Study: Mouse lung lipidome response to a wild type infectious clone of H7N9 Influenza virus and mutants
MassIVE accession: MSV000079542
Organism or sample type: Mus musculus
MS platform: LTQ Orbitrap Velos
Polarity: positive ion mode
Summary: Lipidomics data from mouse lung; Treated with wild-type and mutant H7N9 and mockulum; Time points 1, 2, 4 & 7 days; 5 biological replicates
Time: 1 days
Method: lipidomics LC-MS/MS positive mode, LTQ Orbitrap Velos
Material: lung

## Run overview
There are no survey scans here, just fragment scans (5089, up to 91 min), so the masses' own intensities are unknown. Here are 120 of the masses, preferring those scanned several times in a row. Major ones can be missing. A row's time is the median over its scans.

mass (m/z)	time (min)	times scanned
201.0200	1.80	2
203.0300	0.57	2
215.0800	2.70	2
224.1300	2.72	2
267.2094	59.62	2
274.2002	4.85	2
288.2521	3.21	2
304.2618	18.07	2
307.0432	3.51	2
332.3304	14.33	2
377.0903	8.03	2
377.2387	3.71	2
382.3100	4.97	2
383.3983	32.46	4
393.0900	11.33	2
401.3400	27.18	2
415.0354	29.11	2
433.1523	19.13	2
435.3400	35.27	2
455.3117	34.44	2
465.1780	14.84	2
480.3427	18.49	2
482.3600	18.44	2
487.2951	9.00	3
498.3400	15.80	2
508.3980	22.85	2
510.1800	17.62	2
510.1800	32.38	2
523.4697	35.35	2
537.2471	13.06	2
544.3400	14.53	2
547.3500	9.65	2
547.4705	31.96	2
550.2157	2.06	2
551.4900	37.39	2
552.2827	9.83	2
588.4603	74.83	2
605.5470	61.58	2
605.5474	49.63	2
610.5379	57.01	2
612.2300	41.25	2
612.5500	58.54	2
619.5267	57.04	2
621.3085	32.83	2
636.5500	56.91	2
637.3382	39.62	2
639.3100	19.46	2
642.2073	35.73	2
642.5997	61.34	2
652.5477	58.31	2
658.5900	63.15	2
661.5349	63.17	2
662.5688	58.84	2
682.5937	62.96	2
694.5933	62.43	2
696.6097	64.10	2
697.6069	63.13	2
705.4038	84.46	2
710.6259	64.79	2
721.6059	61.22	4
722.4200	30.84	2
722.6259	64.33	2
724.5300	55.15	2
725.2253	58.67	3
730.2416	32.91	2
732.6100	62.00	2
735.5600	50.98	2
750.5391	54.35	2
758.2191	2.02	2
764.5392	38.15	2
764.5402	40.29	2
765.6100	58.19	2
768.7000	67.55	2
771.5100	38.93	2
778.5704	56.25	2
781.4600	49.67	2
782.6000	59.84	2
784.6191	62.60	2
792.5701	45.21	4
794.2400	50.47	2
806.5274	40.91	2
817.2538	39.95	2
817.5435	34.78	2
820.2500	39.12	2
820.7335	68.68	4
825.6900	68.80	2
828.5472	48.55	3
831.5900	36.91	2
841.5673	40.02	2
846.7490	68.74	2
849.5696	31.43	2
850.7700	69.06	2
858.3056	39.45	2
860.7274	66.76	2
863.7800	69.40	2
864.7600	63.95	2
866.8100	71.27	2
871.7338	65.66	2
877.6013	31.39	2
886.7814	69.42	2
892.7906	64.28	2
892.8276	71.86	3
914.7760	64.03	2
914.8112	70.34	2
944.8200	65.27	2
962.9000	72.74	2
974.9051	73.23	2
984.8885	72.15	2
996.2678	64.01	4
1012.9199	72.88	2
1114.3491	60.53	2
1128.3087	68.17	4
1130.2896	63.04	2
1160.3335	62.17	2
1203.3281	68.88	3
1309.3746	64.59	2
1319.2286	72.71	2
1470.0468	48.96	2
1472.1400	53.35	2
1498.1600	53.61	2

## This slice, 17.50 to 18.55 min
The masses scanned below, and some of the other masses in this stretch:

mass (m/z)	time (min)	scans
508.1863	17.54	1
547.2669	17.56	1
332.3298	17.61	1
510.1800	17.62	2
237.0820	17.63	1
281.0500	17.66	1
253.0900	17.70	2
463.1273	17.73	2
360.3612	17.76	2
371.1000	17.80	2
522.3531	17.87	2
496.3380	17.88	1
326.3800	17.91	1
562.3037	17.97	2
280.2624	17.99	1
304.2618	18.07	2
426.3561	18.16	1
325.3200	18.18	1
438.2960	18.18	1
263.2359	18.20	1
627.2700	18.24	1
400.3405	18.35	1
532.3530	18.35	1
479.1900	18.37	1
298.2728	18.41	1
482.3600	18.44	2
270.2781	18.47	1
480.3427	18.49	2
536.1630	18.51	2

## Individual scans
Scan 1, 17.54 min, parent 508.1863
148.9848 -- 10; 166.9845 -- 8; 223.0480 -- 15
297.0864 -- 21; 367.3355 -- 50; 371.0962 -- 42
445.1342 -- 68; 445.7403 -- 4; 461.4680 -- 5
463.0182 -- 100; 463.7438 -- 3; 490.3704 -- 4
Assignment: Reads as siloxane background ion. This scan alone may not settle the call. Confidence 0.93.

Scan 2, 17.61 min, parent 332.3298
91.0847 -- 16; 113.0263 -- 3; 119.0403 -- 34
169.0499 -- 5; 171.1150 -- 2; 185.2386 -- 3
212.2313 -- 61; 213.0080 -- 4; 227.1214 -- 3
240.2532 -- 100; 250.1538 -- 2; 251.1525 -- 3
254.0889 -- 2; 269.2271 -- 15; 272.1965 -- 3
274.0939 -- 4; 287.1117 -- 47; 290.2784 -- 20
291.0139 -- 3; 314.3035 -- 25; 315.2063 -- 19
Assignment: Ion formula C23H42N+; adduct and structure open. This scan alone may not settle the call.

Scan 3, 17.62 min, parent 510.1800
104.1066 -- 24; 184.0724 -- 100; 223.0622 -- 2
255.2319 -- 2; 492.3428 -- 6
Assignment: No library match. Formula candidates: C20H32NO14+ 0.75. Fragments with one fitting formula: 104.1066 C5H14NO+.

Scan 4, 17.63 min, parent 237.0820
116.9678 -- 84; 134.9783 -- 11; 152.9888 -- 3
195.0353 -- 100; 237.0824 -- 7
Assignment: Reads as inorganic or metal-containing ion. Confidence 0.93.

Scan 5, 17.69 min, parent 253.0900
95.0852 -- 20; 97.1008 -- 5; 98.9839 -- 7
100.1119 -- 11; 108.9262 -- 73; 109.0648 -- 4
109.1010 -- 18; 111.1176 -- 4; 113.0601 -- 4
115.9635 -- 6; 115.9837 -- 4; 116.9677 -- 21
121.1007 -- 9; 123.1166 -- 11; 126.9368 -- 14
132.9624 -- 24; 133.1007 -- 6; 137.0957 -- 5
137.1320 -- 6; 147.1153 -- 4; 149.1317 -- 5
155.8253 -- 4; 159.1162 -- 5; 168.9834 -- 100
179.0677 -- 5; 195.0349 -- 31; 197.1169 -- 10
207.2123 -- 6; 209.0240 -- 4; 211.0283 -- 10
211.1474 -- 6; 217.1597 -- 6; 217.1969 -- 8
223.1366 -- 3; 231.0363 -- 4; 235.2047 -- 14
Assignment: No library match. Formula: undetermined. Fragments with one fitting formula: 133.1007 C10H13+, 123.1166 C9H15+, 121.1007 C9H13+, 109.1010 C8H13+, 95.0852 C7H11+.

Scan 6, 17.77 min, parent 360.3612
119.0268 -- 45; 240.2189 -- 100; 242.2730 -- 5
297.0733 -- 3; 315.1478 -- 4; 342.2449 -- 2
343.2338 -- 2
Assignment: Ion formula C25H46N+; adduct and structure open. This scan alone may not settle the call. Some main peaks are unassigned, so the spectrum may be mixed.

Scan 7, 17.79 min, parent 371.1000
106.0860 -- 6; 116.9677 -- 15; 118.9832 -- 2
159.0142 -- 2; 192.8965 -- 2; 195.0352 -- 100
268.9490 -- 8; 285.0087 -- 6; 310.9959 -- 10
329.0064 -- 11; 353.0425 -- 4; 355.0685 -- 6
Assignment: Reads as siloxane background ion. This scan alone may not settle the call. Confidence 0.93.

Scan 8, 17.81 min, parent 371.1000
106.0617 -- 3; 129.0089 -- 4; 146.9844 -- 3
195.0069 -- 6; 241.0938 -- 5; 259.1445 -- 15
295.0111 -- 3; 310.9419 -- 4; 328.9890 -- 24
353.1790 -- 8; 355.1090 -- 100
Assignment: Reads as siloxane background ion. This scan alone may not settle the call. Confidence 0.93.

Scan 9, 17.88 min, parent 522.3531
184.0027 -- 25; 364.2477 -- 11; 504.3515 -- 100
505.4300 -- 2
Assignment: Tentative composition C26H53NO7P+. This scan alone may not settle the call. Some main peaks are unassigned, so the spectrum may be mixed.

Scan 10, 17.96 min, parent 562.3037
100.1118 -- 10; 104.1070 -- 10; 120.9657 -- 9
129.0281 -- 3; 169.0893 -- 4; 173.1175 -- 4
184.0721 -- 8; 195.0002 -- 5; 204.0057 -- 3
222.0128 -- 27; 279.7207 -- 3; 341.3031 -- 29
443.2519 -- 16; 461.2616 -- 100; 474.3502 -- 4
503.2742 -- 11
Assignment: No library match. Formula: undetermined. Fragments with one fitting formula: 104.1070 C5H14NO+, 100.1118 C6H14N+.

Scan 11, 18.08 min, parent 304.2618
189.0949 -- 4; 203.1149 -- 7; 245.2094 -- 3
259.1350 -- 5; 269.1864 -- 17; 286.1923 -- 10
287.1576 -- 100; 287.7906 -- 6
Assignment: Ion formula C20H34NO+; adduct and structure open. This scan alone may not settle the call. Some main peaks are unassigned, so the spectrum may be mixed.

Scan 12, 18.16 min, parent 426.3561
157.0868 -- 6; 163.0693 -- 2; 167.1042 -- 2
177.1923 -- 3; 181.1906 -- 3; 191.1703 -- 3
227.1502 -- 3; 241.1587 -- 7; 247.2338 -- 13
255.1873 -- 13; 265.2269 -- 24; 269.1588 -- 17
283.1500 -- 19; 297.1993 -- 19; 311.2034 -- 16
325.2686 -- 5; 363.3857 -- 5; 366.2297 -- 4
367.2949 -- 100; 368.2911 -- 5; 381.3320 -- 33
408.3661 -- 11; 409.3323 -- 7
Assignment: Tentative composition C25H48NO4+. This scan alone may not settle the call. Some main peaks are unassigned, so the spectrum may be mixed.

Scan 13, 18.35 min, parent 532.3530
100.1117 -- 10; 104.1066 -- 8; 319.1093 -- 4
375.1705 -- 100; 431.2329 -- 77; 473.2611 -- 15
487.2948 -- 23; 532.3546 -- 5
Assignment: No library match. Formula candidates: C31H51NO4P+ 0.26. Mass differences fit C2H7N to 487.2948. Fragments with one fitting formula: 104.1066 C5H14NO+, 100.1117 C6H14N+.

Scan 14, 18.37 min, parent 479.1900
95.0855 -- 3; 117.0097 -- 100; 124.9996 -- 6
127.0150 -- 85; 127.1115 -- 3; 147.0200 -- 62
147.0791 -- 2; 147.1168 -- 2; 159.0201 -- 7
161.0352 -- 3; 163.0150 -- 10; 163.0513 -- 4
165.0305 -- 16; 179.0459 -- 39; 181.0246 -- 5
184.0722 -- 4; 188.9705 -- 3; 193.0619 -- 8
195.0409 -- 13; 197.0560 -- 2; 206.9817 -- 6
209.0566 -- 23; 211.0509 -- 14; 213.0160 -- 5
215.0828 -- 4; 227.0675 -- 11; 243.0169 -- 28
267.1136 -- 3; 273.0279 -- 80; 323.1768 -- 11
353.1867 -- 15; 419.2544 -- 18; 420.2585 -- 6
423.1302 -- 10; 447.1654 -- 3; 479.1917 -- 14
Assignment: Likely calcium adduct ion: CaC18H35N2O10+. Confidence 0.51.

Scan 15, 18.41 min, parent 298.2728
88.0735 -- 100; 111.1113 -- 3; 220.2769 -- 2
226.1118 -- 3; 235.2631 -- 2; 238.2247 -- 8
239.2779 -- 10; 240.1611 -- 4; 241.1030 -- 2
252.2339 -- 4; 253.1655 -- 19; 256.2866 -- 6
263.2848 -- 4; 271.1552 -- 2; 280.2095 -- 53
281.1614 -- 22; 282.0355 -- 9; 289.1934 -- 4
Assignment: Tentative composition C18H36NO2+. Some main peaks are unassigned, so the spectrum may be mixed.

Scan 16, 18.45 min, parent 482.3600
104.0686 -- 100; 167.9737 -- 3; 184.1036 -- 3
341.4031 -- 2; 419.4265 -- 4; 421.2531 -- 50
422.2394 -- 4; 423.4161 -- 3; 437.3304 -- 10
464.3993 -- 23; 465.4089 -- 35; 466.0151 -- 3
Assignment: Ion formula C24H53NO6P+; adduct and structure open. This scan alone may not settle the call.

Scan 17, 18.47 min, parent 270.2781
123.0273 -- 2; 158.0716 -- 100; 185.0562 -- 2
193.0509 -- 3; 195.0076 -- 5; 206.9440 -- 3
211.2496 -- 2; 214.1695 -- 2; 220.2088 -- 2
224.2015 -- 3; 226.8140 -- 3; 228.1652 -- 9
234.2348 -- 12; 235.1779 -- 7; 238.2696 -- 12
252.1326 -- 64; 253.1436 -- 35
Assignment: Tentative composition C17H36NO+. This scan alone may not settle the call. Some main peaks are unassigned, so the spectrum may be mixed.

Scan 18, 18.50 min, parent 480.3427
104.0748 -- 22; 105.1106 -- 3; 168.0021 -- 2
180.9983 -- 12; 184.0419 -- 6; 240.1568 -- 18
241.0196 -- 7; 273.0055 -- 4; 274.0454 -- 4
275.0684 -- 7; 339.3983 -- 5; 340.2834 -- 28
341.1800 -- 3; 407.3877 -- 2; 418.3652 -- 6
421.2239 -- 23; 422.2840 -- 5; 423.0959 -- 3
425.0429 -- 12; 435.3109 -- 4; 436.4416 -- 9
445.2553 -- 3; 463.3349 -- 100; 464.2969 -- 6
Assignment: Ion formula C24H51NO6P+; adduct and structure open. This scan alone may not settle the call. Some main peaks are unassigned, so the spectrum may be mixed.

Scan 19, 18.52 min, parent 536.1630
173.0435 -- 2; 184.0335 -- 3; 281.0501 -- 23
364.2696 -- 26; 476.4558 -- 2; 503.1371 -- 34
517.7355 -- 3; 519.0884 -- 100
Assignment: Reads as siloxane background ion. This scan alone may not settle the call. Confidence 0.93.

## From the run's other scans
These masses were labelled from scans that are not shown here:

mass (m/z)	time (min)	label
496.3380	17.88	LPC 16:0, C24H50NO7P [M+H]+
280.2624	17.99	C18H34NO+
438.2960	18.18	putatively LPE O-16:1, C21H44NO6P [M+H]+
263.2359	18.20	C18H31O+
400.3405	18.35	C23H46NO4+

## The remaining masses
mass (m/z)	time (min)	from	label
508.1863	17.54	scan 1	probably a siloxane background ion
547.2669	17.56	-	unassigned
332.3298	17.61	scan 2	probably C23H42N+
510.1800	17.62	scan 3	unassigned
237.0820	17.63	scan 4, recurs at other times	probably an inorganic or metal-containing ion (perhaps background, or a peak's tail)
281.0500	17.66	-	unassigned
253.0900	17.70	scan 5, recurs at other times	unassigned (perhaps background, or a peak's tail)
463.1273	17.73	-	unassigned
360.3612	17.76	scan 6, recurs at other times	probably C25H46N+ (the spectrum may be mixed) (perhaps background, or a peak's tail)
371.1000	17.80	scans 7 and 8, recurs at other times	probably a siloxane background ion (perhaps background, or a peak's tail)
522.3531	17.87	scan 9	tentatively C26H53NO7P+ (the spectrum may be mixed)
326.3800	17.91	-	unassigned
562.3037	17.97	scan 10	unassigned
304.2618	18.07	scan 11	probably C20H34NO+ (the spectrum may be mixed)
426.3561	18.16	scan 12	tentatively C25H48NO4+ (the spectrum may be mixed)
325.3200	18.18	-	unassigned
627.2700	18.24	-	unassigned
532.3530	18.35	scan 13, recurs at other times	unassigned (perhaps background, or a peak's tail)
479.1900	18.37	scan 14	probably a calcium adduct ion
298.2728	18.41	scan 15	tentatively C18H36NO2+ (the spectrum may be mixed)
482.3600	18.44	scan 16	probably C24H53NO6P+
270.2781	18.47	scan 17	tentatively C17H36NO+ (the spectrum may be mixed)
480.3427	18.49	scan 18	probably C24H51NO6P+ (the spectrum may be mixed)
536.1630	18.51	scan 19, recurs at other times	probably a siloxane background ion (perhaps background, or a peak's tail)